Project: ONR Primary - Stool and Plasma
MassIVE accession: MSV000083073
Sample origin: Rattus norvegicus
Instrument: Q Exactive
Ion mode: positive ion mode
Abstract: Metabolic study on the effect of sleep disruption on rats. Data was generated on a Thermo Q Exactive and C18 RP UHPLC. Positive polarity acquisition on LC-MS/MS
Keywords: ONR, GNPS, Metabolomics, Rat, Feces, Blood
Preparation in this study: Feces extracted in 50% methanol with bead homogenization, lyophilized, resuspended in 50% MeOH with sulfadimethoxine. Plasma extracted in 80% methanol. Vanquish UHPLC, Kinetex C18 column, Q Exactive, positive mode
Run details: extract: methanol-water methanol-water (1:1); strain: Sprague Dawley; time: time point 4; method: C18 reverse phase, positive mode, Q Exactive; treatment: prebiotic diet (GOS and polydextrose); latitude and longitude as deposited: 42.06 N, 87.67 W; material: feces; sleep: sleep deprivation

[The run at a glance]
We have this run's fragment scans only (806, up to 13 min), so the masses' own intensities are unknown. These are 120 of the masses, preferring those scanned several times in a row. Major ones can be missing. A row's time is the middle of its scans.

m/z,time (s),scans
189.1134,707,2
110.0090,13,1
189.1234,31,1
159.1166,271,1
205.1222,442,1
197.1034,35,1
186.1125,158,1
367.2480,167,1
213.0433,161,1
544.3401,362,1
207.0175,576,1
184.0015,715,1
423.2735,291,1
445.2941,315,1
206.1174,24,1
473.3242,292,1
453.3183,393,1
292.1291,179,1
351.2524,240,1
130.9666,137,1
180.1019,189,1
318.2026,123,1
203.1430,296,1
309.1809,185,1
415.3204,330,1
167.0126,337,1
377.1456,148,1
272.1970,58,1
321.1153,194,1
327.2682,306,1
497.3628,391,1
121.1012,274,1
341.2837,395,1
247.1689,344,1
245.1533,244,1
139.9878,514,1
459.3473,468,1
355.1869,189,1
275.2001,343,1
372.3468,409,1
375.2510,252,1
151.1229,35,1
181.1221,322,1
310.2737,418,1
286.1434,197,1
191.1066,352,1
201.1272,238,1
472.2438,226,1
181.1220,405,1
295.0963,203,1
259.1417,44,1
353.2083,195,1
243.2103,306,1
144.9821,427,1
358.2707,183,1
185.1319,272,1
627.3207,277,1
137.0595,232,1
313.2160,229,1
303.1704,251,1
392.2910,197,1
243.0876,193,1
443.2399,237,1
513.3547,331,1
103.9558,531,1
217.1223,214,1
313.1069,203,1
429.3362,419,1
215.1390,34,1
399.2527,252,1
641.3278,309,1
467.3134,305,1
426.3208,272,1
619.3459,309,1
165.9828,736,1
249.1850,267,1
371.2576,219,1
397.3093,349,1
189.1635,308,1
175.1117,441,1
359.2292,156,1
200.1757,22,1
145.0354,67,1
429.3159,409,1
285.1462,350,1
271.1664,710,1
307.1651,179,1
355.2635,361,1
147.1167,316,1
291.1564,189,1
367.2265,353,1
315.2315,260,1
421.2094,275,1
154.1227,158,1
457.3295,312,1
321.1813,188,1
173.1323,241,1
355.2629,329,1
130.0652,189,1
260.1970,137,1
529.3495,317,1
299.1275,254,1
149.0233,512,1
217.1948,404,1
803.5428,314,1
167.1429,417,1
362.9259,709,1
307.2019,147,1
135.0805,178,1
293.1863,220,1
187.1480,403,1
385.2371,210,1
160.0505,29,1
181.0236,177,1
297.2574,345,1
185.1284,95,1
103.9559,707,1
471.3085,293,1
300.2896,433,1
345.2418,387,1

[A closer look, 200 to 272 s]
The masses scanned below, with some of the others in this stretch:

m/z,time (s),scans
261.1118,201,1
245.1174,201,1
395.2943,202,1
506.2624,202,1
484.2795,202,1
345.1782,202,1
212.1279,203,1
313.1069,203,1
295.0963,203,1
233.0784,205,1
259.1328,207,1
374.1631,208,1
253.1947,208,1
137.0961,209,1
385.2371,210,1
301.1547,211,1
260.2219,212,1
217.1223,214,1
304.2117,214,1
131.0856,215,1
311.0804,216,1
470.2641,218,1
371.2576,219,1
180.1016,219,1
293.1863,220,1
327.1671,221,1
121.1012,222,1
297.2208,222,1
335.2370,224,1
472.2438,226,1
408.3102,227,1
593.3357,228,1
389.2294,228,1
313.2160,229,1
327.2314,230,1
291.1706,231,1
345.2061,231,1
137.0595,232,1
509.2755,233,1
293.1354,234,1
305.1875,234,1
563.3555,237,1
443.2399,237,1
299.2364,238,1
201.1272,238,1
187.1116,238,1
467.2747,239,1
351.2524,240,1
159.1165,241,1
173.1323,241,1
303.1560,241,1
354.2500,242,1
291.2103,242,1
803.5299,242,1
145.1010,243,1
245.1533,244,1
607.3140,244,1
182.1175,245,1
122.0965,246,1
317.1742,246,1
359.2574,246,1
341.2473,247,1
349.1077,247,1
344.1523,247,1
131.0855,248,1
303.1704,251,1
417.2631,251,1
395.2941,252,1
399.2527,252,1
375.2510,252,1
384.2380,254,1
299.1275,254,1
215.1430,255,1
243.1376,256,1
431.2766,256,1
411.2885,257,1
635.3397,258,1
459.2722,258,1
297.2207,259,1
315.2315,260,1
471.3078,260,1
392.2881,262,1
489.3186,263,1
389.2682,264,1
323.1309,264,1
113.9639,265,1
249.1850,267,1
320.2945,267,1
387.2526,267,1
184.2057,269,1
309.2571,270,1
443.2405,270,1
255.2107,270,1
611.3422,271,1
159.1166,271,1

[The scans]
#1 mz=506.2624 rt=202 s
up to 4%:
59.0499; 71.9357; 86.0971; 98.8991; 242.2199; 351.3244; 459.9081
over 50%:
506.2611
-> The ion is C27H37N3NaO5+. This ion alone may not settle the call.

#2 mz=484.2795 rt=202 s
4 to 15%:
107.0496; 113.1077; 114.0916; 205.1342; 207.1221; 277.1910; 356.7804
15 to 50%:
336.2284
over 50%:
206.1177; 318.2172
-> [M+H]+ of C27H37N3O5; best candidate, uncertain: CC(=O)NCCCCN(CCCNC(=O)CCc1ccc(O)cc1)C(=O)CCc1ccc(O)cc1.
Chance of each structure for C27H37N3O5 [M+H]+:
CC(=O)NCCCCN(CCCNC(=O)CCc1ccc(O)cc1)C(=O)CCc1ccc(O)cc1 (0.65)
none of these (0.35)
Assigned peaks:
107.0496 = C7H7O+
113.1077 = C6H13N2+
114.0916 = C6H12NO+
205.1342 = C12H17N2O+
206.1177 = C12H16NO2+
277.1910 = C16H25N2O2+
318.2172 = C18H28N3O2+
336.2284 = C18H30N3O3+

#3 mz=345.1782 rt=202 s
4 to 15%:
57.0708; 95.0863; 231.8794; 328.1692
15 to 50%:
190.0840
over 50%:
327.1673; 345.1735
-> Formula candidates: C20H23F2N2O+, score 0.96. The first would be C20H22F2N2O as [M+H]+. If C20H23F2N2O+: fragments: 327.1673 C20H21F2N2+, 95.0863 C7H11+, 57.0708 C4H9+.

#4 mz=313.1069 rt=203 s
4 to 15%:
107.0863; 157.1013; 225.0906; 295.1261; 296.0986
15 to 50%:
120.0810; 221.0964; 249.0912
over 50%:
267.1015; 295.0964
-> Mass differences fit H2O to 295.0964, CH2O2 to 267.1015, CH2O2 + H2O to 249.0912. Low-mass fragments fit 157.1013 C12H13+, 120.0810 C8H10N+, 107.0863 C8H11+. Possible markers: 120.0810 (phenylalanine immonium).

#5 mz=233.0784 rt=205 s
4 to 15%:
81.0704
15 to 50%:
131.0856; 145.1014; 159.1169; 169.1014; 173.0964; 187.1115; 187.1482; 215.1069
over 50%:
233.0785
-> C11H14NaO4+; most likely C11H14O4 as [M+Na]+. No structure assigned.

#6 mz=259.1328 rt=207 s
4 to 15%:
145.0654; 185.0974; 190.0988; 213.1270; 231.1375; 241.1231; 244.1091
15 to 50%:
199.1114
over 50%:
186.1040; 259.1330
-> C16H19O3+; most likely C16H18O3 as [M+H]+. No structure assigned.
Assigned peaks:
145.0654 = C10H9O+
185.0974 = C13H13O+ (C3H6O2 lost)
186.1040 = C13H14O+•
199.1114 = C14H15O+ (C2H4O2 lost)
213.1270 = C15H17O+ (CH2O2 lost)
231.1375 = C15H19O2+ (CO lost)
241.1231 = C16H17O2+ (H2O lost)
244.1091 = C15H16O3+•
259.1330 = C16H19O3+ precursor

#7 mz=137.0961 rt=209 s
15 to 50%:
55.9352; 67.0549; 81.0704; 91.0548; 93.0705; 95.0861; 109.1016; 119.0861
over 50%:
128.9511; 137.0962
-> The ion is C9H13O+.
Assigned peaks:
67.0549 = C5H7+ (C4H6O lost)
81.0704 = C6H9+ (C3H4O lost)
91.0548 = C7H7+ (C2H6O lost)
93.0705 = C7H9+ (C2H4O lost)
95.0861 = C7H11+ (C2H2O lost)
109.1016 = C8H13+ (CO lost)
119.0861 = C9H11+ (H2O lost)
137.0962 = C9H13O+ precursor

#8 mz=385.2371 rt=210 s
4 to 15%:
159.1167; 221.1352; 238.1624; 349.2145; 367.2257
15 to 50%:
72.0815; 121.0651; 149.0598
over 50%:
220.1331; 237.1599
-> The ion is C24H33O4+. This scan alone may not settle the call. Much of the strong signal is not assigned to this ion.

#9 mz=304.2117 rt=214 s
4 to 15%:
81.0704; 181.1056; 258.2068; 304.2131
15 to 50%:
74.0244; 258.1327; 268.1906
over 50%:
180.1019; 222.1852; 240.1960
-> C15H30NO5+; most likely C15H29NO5 as [M+H]+. No structure assigned. Class: Carboxylic acids and derivatives.
Assigned peaks:
74.0244 = C2H4NO2+
81.0704 = C6H9+
222.1852 = C14H24NO+
240.1960 = C14H26NO2+ (CH2O2 + H2O lost)
258.2068 = C14H28NO3+ (CH2O2 lost)
268.1906 = C15H26NO3+ (2 H2O lost)
304.2131 = C15H30NO5+ precursor

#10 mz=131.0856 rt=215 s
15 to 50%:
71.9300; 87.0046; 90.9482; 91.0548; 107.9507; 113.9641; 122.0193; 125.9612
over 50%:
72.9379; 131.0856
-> Low-mass fragments fit 91.0548 C7H7+. Possible markers: 91.0548 (benzyl or tropylium).

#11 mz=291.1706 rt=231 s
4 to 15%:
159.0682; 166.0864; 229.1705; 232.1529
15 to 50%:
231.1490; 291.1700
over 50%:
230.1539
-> Best ion formula, uncertain: C19H24NaO+. This ion alone may not settle the call. Much of the strong signal is not assigned to this ion.

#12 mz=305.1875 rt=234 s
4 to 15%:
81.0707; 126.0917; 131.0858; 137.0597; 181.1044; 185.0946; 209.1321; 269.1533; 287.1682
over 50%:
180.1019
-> The ion is C20H26NaO+. This ion alone may not settle the call. Much of the strong signal is not assigned to this ion.

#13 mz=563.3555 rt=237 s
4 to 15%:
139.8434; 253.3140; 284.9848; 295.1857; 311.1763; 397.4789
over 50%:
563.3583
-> Best ion formula, uncertain: C30H52NaO8+. This scan alone may not settle the call.

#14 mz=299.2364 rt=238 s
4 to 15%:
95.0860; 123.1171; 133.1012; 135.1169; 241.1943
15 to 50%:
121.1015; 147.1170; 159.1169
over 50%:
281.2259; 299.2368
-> The ion is C21H31O+.
Assigned peaks:
95.0860 = C7H11+
121.1015 = C9H13+
123.1171 = C9H15+
133.1012 = C10H13+
135.1169 = C10H15+
147.1170 = C11H15+
159.1169 = C12H15+
299.2368 = C21H31O+ precursor

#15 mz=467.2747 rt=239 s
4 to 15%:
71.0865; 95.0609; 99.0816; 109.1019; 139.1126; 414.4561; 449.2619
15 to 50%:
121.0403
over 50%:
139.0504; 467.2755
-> Best ion formula, uncertain: C24H39N2O7+. This scan alone may not settle the call.
Assigned peaks:
71.0865 = C5H11+
95.0609 = C5H7N2+
99.0816 = C6H11O+
109.1019 = C8H13+
121.0403 = C6H5N2O+
139.0504 = C6H7N2O2+
139.1126 = C9H15O+
467.2755 = C24H39N2O7+ precursor

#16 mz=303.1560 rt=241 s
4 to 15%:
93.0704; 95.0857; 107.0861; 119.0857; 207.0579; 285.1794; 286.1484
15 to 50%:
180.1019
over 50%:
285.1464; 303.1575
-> Best ion formula, uncertain: C16H24NaO4+.
Assigned peaks:
93.0704 = C7H9+
95.0857 = C7H11+
107.0861 = C8H11+
119.0857 = C9H11+
285.1464 = C16H22NaO3+ (H2O lost)
303.1575 = C16H24NaO4+ precursor

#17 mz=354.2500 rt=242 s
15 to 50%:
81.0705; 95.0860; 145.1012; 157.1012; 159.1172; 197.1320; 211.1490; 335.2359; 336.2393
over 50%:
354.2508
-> Best ion formula, uncertain: C24H33O2+. The selected precursor is its M+1 isotope peak.

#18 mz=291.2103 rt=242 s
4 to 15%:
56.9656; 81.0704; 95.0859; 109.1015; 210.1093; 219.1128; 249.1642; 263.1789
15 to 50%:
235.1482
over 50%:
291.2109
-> Best ion formula, uncertain: C22H27+. This ion alone may not settle the call.
Assigned peaks:
81.0704 = C6H9+
95.0859 = C7H11+
109.1015 = C8H13+
235.1482 = C18H19+ (C4H8 lost)
249.1642 = C19H21+ (C3H6 lost)
291.2109 = C22H27+ precursor

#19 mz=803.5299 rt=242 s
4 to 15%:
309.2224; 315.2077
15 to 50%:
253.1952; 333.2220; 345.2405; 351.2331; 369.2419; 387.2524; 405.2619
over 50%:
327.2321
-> Unknown.

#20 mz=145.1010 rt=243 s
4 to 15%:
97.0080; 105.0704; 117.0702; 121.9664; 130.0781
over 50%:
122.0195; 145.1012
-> The ion is C11H13+. Much of the strong signal is not assigned to this ion.

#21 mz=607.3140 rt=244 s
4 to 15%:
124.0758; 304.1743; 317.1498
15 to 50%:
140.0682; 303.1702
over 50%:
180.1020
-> Best ion formula, uncertain: C33H43N4O7+.
Assigned peaks:
124.0758 = C7H10NO+
180.1020 = C10H14NO2+
303.1702 = C17H23N2O3+
317.1498 = C17H21N2O4+

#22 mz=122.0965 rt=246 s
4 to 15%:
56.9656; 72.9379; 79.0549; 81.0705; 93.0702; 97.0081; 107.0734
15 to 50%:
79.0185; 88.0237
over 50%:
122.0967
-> The ion is C8H12N+.

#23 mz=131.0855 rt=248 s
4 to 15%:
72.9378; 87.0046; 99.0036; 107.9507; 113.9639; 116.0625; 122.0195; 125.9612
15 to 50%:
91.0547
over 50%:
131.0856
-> Low-mass fragments fit 91.0547 C7H7+. Possible markers: 91.0547 (benzyl or tropylium).

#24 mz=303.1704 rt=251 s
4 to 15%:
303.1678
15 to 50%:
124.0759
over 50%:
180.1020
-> Best ion formula, uncertain: C17H23N2O3+.
Assigned peaks:
124.0759 = C7H10NO+
180.1020 = C10H14NO2+
303.1678 = C17H23N2O3+ precursor

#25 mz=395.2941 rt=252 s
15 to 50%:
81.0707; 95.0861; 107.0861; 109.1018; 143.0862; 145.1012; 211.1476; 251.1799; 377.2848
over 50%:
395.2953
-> The ion is C27H39O2+.
Chance of each structure for C27H40O3 [M+H-H2O]+:
Calcipotriol, C=C1C(=CC=C2CCCC3(C)C2CCC3C(C)C=CC(O)C2CC2)CC(O)CC1O (0.18)
none of these (0.82)
Assigned peaks:
81.0707 = C6H9+
95.0861 = C7H11+
107.0861 = C8H11+
109.1018 = C8H13+
143.0862 = C11H11+
145.1012 = C11H13+
251.1799 = C19H23+
377.2848 = C27H37O+ (H2O lost)
395.2953 = C27H39O2+ precursor

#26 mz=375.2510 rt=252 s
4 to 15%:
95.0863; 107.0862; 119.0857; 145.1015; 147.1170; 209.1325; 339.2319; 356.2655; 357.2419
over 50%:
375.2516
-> Best ion formula, uncertain: C23H35O4+. This scan alone may not settle the call.
Chance of each structure for C23H34O4 [M+H]+:
Rostafuroxin, CC12CCC(O)CC1CCC1C2CCC2(C)C(O)(c3ccoc3)CCC12O (0.12)
Digitoxigenin, CC12CCC(O)CC1CCC1C2CCC2(C)C(C3=CC(=O)OC3)CCC12O (0.04)
none of these (0.84)
Assigned peaks:
95.0863 = C7H11+
107.0862 = C8H11+
119.0857 = C9H11+
145.1015 = C11H13+
147.1170 = C11H15+
339.2319 = C23H31O2+ (2 H2O lost)
357.2419 = C23H33O3+ (H2O lost)
375.2516 = C23H35O4+ precursor

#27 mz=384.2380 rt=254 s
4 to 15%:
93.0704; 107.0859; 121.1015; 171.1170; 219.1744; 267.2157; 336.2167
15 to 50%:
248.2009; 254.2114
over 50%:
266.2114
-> Best ion formula, uncertain: C20H34NO6+.
Assigned peaks:
93.0704 = C7H9+
107.0859 = C8H11+
121.1015 = C9H13+
171.1170 = C13H15+
219.1744 = C15H23O+
248.2009 = C16H26NO+
254.2114 = C15H28NO2+
266.2114 = C16H28NO2+
336.2167 = C19H30NO4+ (CH4O2 lost)

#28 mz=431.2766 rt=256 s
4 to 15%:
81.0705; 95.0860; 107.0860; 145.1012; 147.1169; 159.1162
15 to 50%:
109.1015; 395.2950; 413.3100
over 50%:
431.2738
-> Low-mass fragments fit 147.1169 C11H15+, 145.1012 C11H13+, 109.1015 C8H13+, 107.0860 C8H11+, 95.0860 C7H11+, 81.0705 C6H9+.

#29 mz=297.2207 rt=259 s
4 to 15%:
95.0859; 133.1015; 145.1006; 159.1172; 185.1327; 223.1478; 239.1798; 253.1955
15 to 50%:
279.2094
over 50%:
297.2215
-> The ion is C21H29O+.
Assigned peaks:
95.0859 = C7H11+
133.1015 = C10H13+
145.1006 = C11H13+
159.1172 = C12H15+
185.1327 = C14H17+
223.1478 = C17H19+ (C4H10O lost)
239.1798 = C18H23+ (C3H6O lost)
253.1955 = C19H25+ (C2H4O lost)
297.2215 = C21H29O+ precursor

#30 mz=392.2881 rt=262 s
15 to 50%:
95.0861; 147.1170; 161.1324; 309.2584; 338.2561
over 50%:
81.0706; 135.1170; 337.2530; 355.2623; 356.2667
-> The ion is C24H39O4+. The selected precursor is its M+1 isotope peak.

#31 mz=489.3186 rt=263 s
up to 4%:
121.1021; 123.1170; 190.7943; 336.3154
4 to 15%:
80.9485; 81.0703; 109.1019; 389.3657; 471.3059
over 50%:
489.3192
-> The ion is C27H46NaO6+. This scan alone may not settle the call.

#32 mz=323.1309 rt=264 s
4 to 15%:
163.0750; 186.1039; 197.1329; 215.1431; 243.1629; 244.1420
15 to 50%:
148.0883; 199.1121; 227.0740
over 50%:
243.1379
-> Formula candidates: C17H23O4S+, score 0.46.

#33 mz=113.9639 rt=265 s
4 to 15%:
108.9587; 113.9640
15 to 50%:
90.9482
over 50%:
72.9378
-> Likely iron adduct ion: FeC2H4NO+.

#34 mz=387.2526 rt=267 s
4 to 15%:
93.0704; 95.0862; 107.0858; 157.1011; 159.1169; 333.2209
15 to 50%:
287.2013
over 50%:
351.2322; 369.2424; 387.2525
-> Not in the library, but it fragments like Digitoxigenin (CC12CCC(O)CC1CCC1C2CCC2(C)C(C3=CC(=O)OC3)CCC12O) offset by +12.0000 = +C. Ion C24H35O4+, neutral C24H34O4. Treat the relationship as a lead only.
Assigned peaks:
93.0704 = C7H9+
95.0862 = C7H11+
107.0858 = C8H11+
157.1011 = C12H13+
159.1169 = C12H15+
333.2209 = C24H29O+ (3 H2O lost)
351.2322 = C24H31O2+ (2 H2O lost)
369.2424 = C24H33O3+ (H2O lost)
387.2525 = C24H35O4+ precursor

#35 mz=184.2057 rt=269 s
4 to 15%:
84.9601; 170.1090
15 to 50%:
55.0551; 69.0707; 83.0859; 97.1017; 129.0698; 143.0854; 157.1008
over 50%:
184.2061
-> The ion is C12H26N+.

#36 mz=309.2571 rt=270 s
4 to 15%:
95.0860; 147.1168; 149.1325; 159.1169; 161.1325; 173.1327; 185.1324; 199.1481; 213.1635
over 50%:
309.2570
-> Best ion formula, uncertain: C23H33+. The call may need more than this one scan.
Assigned peaks:
95.0860 = C7H11+
147.1168 = C11H15+
149.1325 = C11H17+
159.1169 = C12H15+
161.1325 = C12H17+
173.1327 = C13H17+
185.1324 = C14H17+
199.1481 = C15H19+
213.1635 = C16H21+ (C7H12 lost)
309.2570 = C23H33+ precursor

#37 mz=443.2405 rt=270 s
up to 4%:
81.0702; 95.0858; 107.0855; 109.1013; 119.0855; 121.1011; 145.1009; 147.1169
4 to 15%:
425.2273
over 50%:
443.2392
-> C24H36NaO6+; most likely C24H36O6 as [M+Na]+. No structure assigned.
Assigned peaks:
81.0702 = C6H9+
95.0858 = C7H11+
107.0855 = C8H11+
109.1013 = C8H13+
119.0855 = C9H11+
121.1011 = C9H13+
145.1009 = C11H13+
147.1169 = C11H15+
443.2392 = C24H36NaO6+ precursor

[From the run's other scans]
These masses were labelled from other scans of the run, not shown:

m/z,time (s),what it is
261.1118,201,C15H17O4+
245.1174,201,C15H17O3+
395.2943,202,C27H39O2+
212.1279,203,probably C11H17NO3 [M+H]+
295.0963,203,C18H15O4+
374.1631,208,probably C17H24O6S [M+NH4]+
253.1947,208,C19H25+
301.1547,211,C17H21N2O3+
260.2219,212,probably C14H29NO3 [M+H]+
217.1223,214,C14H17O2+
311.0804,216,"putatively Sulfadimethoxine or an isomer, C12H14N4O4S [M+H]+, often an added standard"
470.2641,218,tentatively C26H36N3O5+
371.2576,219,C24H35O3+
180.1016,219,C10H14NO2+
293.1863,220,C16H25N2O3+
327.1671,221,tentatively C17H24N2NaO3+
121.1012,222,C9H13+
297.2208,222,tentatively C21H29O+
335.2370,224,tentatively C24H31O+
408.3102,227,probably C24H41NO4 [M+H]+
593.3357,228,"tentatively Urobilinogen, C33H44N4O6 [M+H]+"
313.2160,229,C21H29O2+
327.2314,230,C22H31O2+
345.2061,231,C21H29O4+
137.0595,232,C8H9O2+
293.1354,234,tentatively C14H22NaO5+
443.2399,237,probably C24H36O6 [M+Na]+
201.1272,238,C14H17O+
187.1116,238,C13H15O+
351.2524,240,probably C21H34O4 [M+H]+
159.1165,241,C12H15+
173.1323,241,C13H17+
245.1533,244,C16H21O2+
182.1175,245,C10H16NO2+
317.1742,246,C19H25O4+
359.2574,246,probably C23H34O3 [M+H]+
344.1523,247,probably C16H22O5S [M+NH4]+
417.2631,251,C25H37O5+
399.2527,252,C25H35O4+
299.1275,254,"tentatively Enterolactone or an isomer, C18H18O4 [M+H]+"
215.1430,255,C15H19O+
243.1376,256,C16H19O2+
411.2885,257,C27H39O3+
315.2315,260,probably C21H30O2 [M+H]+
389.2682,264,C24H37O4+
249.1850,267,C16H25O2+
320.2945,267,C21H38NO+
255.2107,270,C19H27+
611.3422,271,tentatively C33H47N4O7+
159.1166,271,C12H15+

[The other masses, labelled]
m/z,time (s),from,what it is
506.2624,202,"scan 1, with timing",probably [M+Na]+ of the molecule that gives 484.2795 (C27H37N3O5)
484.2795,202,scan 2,"tentatively CC(=O)NCCCCN(CCCNC(=O)CCc1ccc(O)cc1)C(=O)CCc1ccc(O)cc1, C27H37N3O5 [M+H]+"
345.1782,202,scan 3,no label
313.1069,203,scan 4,no label
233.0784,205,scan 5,probably C11H14O4 [M+Na]+
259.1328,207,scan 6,probably C16H18O3 [M+H]+
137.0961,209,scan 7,C9H13O+
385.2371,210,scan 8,probably C24H33O4+ (the spectrum may be mixed)
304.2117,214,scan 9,probably C15H29NO5 [M+H]+
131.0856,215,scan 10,no label
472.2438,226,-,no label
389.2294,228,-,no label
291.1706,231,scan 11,tentatively C19H24NaO+ (the spectrum may be mixed)
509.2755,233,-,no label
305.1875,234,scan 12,probably C20H26NaO+ (the spectrum may be mixed)
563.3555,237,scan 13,tentatively C30H52NaO8+
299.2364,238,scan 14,C21H31O+
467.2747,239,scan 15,tentatively C24H39N2O7+
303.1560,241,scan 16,tentatively C16H24NaO4+
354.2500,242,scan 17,perhaps an isotope peak of C24H33O2+
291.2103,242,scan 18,tentatively C22H27+
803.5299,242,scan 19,no label
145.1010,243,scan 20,probably C11H13+ (the spectrum may be mixed)
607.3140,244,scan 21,tentatively C33H43N4O7+
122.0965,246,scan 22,probably C8H12N+
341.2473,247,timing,probably [M+H-H2O]+ of the molecule that gives 359.2574 (C23H34O3)
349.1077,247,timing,probably [M+Na]+ of the molecule that gives 344.1523 (C16H22O5S)
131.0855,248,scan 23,no label
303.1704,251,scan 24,tentatively C17H23N2O3+
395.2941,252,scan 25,C27H39O2+
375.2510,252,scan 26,tentatively C23H35O4+
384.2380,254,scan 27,tentatively C20H34NO6+
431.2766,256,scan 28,no label
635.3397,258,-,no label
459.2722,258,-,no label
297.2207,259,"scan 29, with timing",probably [M+H-H2O]+ of the molecule that gives 315.2315 (C21H30O2)
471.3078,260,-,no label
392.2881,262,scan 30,perhaps an isotope peak of C24H39O4+
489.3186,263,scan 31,probably C27H46NaO6+
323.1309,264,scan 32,no label
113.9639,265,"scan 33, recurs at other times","probably an iron adduct ion (perhaps background, or a peak's tail)"
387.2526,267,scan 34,C24H35O4+
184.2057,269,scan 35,probably C12H26N+
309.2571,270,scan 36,tentatively C23H33+
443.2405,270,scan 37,probably C24H36O6 [M+Na]+

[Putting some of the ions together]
- At 202 s, 2 masses probably come from one molecule, tentatively CC(=O)NCCCCN(CCCNC(=O)CCc1ccc(O)cc1)C(=O)CCc1ccc(O)cc1 (C27H37N3O5): 484.2795 [M+H]+ and 506.2624 [M+Na]+.
- At 246 s, 2 masses probably come from one molecule, C23H34O3: 359.2574 [M+H]+ and 341.2473 [M+H-H2O]+.
- At 247 s, 2 masses probably come from one molecule, C16H22O5S: 344.1523 [M+NH4]+ and 349.1077 [M+Na]+.
- At 260 s, 2 masses probably come from one molecule, C21H30O2: 315.2315 [M+H]+ and 297.2207 [M+H-H2O]+.